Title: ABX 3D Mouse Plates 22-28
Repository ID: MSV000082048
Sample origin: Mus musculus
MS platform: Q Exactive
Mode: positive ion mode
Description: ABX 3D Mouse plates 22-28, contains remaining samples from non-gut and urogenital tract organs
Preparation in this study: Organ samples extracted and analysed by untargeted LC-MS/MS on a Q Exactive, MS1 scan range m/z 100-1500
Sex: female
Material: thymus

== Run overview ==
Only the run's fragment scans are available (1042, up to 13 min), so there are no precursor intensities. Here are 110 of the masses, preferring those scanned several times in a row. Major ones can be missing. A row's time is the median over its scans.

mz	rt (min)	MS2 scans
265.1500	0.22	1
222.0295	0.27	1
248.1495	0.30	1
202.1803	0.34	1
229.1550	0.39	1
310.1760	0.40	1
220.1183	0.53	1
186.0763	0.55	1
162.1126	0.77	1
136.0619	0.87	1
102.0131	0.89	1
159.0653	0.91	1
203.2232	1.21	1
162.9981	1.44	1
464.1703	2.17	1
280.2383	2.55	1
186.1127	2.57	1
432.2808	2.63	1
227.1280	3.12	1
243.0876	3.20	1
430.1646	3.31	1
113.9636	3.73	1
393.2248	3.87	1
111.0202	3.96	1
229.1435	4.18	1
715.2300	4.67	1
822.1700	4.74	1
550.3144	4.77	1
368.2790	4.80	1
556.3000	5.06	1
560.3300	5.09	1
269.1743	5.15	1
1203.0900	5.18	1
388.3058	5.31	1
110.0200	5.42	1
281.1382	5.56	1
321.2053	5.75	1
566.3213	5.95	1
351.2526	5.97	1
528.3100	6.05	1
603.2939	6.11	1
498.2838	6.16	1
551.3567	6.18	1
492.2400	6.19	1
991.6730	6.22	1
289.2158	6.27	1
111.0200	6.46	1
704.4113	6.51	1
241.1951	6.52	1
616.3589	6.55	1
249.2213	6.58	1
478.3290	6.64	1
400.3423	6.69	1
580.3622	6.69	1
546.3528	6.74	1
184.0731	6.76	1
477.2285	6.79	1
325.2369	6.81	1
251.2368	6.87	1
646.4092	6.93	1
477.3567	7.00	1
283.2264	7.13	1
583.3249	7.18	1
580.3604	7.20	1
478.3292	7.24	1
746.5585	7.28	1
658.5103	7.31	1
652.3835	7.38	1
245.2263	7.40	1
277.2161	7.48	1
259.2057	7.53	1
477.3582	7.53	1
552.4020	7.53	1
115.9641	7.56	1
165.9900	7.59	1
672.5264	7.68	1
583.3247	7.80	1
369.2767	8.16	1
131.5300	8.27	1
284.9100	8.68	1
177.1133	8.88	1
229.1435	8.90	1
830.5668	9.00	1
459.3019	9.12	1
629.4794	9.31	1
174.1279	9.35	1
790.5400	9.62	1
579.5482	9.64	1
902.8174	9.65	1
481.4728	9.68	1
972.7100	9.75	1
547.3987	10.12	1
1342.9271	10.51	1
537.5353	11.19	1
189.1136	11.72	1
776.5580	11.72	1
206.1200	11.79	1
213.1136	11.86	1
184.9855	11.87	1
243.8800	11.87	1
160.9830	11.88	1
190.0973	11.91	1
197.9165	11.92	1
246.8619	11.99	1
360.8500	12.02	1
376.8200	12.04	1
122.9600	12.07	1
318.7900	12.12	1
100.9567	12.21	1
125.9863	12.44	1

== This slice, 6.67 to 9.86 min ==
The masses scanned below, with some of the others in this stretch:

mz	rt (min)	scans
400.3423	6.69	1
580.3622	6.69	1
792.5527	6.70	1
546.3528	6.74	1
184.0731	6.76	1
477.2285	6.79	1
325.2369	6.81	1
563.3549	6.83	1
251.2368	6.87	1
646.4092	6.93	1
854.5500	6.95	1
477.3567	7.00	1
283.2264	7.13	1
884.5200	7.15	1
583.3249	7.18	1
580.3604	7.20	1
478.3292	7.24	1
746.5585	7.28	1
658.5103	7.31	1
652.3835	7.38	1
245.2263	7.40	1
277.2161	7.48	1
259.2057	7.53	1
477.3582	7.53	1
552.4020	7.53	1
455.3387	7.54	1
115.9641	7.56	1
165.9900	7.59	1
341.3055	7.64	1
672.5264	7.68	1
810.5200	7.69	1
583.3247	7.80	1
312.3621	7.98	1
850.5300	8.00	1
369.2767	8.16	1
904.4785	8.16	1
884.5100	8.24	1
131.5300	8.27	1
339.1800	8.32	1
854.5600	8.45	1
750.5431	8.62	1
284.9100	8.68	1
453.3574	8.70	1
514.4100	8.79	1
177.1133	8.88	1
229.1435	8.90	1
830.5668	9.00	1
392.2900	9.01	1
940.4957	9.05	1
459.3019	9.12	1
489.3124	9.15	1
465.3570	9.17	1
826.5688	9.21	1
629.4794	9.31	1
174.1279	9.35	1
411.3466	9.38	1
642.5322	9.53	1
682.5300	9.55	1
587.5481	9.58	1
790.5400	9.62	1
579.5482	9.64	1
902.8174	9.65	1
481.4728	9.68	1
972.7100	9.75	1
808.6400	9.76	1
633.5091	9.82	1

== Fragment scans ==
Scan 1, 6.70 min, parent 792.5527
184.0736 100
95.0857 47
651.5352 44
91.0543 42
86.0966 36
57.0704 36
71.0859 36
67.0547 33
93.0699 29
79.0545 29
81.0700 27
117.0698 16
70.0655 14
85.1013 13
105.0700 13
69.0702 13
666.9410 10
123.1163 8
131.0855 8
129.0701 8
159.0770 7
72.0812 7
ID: Tentative composition C45H79NO8P+. Estimated probability 0.85. Likely class: Glycerophospholipids.
Peaks:
- 57.0704 C4H9+
- 67.0547 C5H7+
- 69.0702 C5H9+
- 70.0655 C4H8N+
- 71.0859 C5H11+
- 72.0812 C4H10N+
- 79.0545 C6H7+
- 81.0700 C6H9+
- 85.1013 C6H13+
- 86.0966 C5H12N+
- 91.0543 C7H7+
- 93.0699 C7H9+
- 95.0857 C7H11+
- 105.0700 C8H9+
- 117.0698 C9H9+
- 123.1163 C9H15+
- 129.0701 C10H9+
- 131.0855 C10H11+
- 184.0736 C5H15NO4P+
- 651.5352 C43H71O4+

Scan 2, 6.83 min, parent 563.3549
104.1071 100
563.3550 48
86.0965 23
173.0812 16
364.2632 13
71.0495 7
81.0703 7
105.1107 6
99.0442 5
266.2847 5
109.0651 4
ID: Low-mass fragments fit 104.1071 C5H14NO+, 99.0442 C5H7O2+, 86.0965 C5H12N+, 81.0703 C6H9+, 71.0495 C4H7O+.

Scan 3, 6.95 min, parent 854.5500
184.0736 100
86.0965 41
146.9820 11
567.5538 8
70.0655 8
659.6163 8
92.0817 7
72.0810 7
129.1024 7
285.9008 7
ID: Low-mass fragments fit 129.1024 C6H13N2O+, 86.0965 C5H12N+, 72.0810 C4H10N+, 70.0655 C4H8N+.

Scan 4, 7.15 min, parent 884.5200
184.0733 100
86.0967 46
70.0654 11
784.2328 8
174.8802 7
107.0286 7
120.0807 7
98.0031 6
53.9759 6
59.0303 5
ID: Low-mass fragments fit 120.0807 C8H10N+, 86.0967 C5H12N+, 70.0654 C4H8N+.

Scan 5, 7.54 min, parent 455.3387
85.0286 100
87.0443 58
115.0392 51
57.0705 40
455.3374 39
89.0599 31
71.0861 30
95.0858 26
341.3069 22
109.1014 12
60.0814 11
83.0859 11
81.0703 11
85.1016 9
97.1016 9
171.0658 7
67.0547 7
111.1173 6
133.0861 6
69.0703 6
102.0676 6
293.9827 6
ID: Tentative composition C26H47O6+.
Peaks:
- 57.0705 C4H9+
- 67.0547 C5H7+
- 69.0703 C5H9+
- 71.0861 C5H11+
- 81.0703 C6H9+
- 83.0859 C6H11+
- 85.0286 C4H5O2+
- 85.1016 C6H13+
- 87.0443 C4H7O2+
- 95.0858 C7H11+
- 97.1016 C7H13+
- 109.1014 C8H13+
- 111.1173 C8H15+
- 115.0392 C5H7O3+
- 171.0658 C8H11O4+
- 341.3069 C21H41O3+
- 455.3374 C26H47O6+ (precursor)

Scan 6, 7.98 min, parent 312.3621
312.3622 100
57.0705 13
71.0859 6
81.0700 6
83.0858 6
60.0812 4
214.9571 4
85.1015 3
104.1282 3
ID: Tentative composition C21H46N+. Estimated probability 0.85.
Peaks:
- 57.0705 C4H9+
- 60.0812 C3H10N+
- 71.0859 C5H11+
- 83.0858 C6H11+
- 85.1015 C6H13+
- 312.3622 C21H46N+ (precursor)

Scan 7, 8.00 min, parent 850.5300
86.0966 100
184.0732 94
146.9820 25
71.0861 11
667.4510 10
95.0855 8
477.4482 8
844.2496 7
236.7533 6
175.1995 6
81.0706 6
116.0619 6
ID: Low-mass fragments fit 95.0855 C7H11+, 86.0966 C5H12N+, 81.0706 C6H9+, 71.0861 C5H11+.

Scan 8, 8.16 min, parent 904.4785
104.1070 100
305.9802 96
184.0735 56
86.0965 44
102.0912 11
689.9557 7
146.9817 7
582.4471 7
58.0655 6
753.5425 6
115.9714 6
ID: Low-mass fragments fit 104.1070 C5H14NO+, 86.0965 C5H12N+, 58.0655 C3H8N+.

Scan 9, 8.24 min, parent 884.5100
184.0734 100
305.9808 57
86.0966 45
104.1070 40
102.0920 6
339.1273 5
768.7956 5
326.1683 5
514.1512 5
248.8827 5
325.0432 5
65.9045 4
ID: Low-mass fragments fit 104.1070 C5H14NO+, 102.0920 C5H12NO+, 86.0966 C5H12N+.

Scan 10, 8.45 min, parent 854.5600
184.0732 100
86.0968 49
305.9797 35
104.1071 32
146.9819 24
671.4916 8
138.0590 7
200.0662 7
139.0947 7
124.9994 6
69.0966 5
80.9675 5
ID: Low-mass fragments fit 104.1071 C5H14NO+, 86.0968 C5H12N+.

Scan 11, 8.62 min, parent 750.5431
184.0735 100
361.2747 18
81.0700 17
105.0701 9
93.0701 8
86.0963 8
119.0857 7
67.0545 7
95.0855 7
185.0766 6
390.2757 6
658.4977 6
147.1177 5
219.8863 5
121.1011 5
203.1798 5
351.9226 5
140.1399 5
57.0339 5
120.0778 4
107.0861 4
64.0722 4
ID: Tentative composition C43H77NO7P+. Estimated probability 0.76.
Peaks:
- 57.0339 C3H5O+
- 67.0545 C5H7+
- 81.0700 C6H9+
- 86.0963 C5H12N+
- 93.0701 C7H9+
- 95.0855 C7H11+
- 105.0701 C8H9+
- 107.0861 C8H11+
- 119.0857 C9H11+
- 121.1011 C9H13+
- 147.1177 C11H15+
- 184.0735 C5H15NO4P+
- 203.1798 C15H23+
- 361.2747 C23H37O3+
- 390.2757 C20H41NO4P+
- 658.4977 C40H69NO4P+ (C3H8O3 lost)

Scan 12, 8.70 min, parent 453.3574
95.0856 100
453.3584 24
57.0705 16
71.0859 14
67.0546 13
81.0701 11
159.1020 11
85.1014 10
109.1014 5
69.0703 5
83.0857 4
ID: Tentative composition C27H49O5+. Estimated probability 0.53.
Peaks:
- 57.0705 C4H9+
- 67.0546 C5H7+
- 69.0703 C5H9+
- 71.0859 C5H11+
- 81.0701 C6H9+
- 83.0857 C6H11+
- 85.1014 C6H13+
- 95.0856 C7H11+
- 109.1014 C8H13+
- 159.1020 C8H15O3+
- 453.3584 C27H49O5+ (precursor)

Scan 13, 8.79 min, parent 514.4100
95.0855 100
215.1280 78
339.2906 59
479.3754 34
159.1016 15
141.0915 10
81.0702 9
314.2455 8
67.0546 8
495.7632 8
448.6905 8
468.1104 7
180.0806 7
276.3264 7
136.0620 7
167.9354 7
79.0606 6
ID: Formula candidates: C29H56NO6+ 0.88. If C29H56NO6+: assigned ions: 479.3754 C29H51O5+, 339.2906 C21H39O3+, 215.1280 C11H19O4+, 180.0806 C13H10N+, 159.1016 C8H15O3+, 141.0915 C8H13O2+, 95.0855 C7H11+, 81.0702 C6H9+, 67.0546 C5H7+.

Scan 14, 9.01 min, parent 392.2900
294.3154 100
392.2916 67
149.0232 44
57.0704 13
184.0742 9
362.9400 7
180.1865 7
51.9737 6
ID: The ion is C20H43NO4P+. Estimated probability 1.00.
Peaks:
- 57.0704 C4H9+
- 184.0742 C5H15NO4P+
- 294.3154 C20H40N+ (H3PO4 lost)
- 392.2916 C20H43NO4P+ (precursor)

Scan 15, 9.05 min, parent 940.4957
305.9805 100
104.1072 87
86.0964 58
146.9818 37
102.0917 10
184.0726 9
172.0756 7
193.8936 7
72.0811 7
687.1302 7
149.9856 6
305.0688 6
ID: Low-mass fragments fit 104.1072 C5H14NO+, 102.0917 C5H12NO+, 86.0964 C5H12N+, 72.0811 C4H10N+.

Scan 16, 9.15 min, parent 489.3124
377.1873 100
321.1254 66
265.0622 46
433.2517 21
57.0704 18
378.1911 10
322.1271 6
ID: Likely formula C29H45O4P ([M+H]+, ion C29H46O4P+). Estimated probability 0.96.
Peaks:
- 57.0704 C4H9+
- 265.0622 C13H14O4P+
- 321.1254 C17H22O4P+
- 377.1873 C21H30O4P+
- 433.2517 C25H38O4P+ (C4H8 lost)

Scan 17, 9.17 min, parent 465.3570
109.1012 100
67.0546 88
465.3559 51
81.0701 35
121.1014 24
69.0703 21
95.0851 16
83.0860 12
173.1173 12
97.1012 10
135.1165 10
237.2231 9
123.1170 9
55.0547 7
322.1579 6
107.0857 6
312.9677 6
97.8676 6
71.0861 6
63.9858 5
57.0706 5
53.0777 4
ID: Formula candidates: C28H49O5+ 0.87. If right, neutral C28H48O5, [M+H]+. If C28H49O5+: assigned product ions: 173.1173 C9H17O3+, 135.1165 C10H15+, 123.1170 C9H15+, 121.1014 C9H13+, 109.1012 C8H13+, 107.0857 C8H11+, 97.1012 C7H13+, 95.0851 C7H11+, 83.0860 C6H11+, 81.0701 C6H9+, 71.0861 C5H11+, 69.0703 C5H9+, 67.0546 C5H7+, 57.0706 C4H9+, 55.0547 C4H7+.

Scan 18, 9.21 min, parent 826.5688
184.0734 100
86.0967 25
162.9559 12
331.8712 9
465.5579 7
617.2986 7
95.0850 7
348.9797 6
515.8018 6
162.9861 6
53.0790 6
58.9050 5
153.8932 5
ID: Low-mass fragments fit 95.0850 C7H11+, 86.0967 C5H12N+.

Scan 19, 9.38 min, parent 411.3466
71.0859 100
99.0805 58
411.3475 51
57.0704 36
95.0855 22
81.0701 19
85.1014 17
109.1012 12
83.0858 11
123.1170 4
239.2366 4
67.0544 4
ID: Likely formula C25H48O5 ([M+H-H2O]+, ion C25H47O4+). Estimated probability 0.97.
Peaks:
- 57.0704 C4H9+
- 67.0544 C5H7+
- 71.0859 C5H11+
- 81.0701 C6H9+
- 83.0858 C6H11+
- 85.1014 C6H13+
- 95.0855 C7H11+
- 99.0805 C6H11O+
- 109.1012 C8H13+
- 123.1170 C9H15+
- 239.2366 C16H31O+
- 411.3475 C25H47O4+ (precursor)

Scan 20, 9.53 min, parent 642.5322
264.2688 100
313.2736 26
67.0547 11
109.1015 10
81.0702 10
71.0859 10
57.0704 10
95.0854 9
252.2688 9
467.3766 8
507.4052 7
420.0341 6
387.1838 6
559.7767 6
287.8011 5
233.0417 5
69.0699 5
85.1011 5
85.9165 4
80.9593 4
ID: Tentative composition C37H72NO7+. This ion alone may not settle the call. Estimated probability 0.63.
Peaks:
- 57.0704 C4H9+
- 67.0547 C5H7+
- 69.0699 C5H9+
- 71.0859 C5H11+
- 81.0702 C6H9+
- 85.1011 C6H13+
- 95.0854 C7H11+
- 109.1015 C8H13+
- 252.2688 C17H34N+
- 264.2688 C18H34N+
- 313.2736 C19H37O3+

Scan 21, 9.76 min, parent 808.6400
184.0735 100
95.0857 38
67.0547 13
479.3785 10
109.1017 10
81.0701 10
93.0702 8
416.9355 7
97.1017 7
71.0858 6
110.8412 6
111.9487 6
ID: Low-mass fragments fit 109.1017 C8H13+, 97.1017 C7H13+, 95.0857 C7H11+, 93.0702 C7H9+, 81.0701 C6H9+, 71.0858 C5H11+, 67.0547 C5H7+.

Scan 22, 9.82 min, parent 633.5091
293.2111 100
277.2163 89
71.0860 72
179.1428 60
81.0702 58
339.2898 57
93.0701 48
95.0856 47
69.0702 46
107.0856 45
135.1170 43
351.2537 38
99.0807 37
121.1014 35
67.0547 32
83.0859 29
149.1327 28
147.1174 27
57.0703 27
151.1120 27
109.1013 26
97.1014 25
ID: Tentative composition C39H69O6+. Estimated probability 0.80.
Peaks:
- 57.0703 C4H9+
- 67.0547 C5H7+
- 69.0702 C5H9+
- 71.0860 C5H11+
- 81.0702 C6H9+
- 83.0859 C6H11+
- 93.0701 C7H9+
- 95.0856 C7H11+
- 97.1014 C7H13+
- 99.0807 C6H11O+
- 107.0856 C8H11+
- 109.1013 C8H13+
- 121.1014 C9H13+
- 135.1170 C10H15+
- 147.1174 C11H15+
- 149.1327 C11H17+
- 151.1120 C10H15O+
- 179.1428 C12H19O+
- 277.2163 C18H29O2+
- 293.2111 C18H29O3+
- 339.2898 C21H39O3+
- 351.2537 C21H35O4+

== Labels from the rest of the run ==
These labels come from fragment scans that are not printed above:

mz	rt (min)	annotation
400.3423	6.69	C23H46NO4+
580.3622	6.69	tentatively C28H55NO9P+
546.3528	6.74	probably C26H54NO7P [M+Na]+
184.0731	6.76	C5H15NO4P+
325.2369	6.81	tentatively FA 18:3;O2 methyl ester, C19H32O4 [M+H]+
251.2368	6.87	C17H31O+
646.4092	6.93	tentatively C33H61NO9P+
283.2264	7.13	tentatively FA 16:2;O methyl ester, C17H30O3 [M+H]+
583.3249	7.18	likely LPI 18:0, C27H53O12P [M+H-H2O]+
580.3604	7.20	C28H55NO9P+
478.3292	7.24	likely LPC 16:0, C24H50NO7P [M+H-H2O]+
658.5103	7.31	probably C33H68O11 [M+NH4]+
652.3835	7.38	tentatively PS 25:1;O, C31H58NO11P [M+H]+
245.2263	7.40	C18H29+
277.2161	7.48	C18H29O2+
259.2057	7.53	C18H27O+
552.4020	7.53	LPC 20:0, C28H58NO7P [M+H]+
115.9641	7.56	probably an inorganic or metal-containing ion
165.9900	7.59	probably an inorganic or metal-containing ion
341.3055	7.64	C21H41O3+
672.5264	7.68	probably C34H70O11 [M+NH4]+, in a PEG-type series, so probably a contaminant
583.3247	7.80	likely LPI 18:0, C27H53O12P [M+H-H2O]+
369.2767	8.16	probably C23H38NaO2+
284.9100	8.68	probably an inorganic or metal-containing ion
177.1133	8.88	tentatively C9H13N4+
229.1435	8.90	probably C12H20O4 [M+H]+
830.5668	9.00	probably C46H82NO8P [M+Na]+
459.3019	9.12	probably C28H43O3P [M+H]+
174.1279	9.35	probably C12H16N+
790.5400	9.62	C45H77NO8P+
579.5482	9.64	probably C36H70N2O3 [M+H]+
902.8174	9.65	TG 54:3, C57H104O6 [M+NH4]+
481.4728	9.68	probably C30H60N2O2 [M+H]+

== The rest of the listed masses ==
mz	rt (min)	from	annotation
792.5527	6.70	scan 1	tentatively C45H79NO8P+
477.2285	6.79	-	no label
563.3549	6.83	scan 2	no label
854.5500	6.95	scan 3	no label
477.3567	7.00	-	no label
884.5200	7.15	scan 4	no label
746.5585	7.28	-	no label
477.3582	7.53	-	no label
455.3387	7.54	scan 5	tentatively C26H47O6+
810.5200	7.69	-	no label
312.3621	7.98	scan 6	tentatively C21H46N+
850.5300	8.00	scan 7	no label
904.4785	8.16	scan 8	no label
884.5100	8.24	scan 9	no label
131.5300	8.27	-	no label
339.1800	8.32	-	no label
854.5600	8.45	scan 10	no label
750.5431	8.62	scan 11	tentatively C43H77NO7P+
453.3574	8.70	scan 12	tentatively C27H49O5+
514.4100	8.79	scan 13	no label
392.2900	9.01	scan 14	C20H43NO4P+
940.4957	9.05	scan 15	no label
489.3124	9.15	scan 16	probably C29H45O4P [M+H]+
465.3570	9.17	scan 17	no label
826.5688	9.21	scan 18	no label
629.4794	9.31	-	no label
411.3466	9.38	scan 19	probably C25H48O5 [M+H-H2O]+
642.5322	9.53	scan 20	tentatively C37H72NO7+
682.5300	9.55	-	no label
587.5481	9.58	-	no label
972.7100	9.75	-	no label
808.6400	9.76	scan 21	no label
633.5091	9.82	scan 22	tentatively C39H69O6+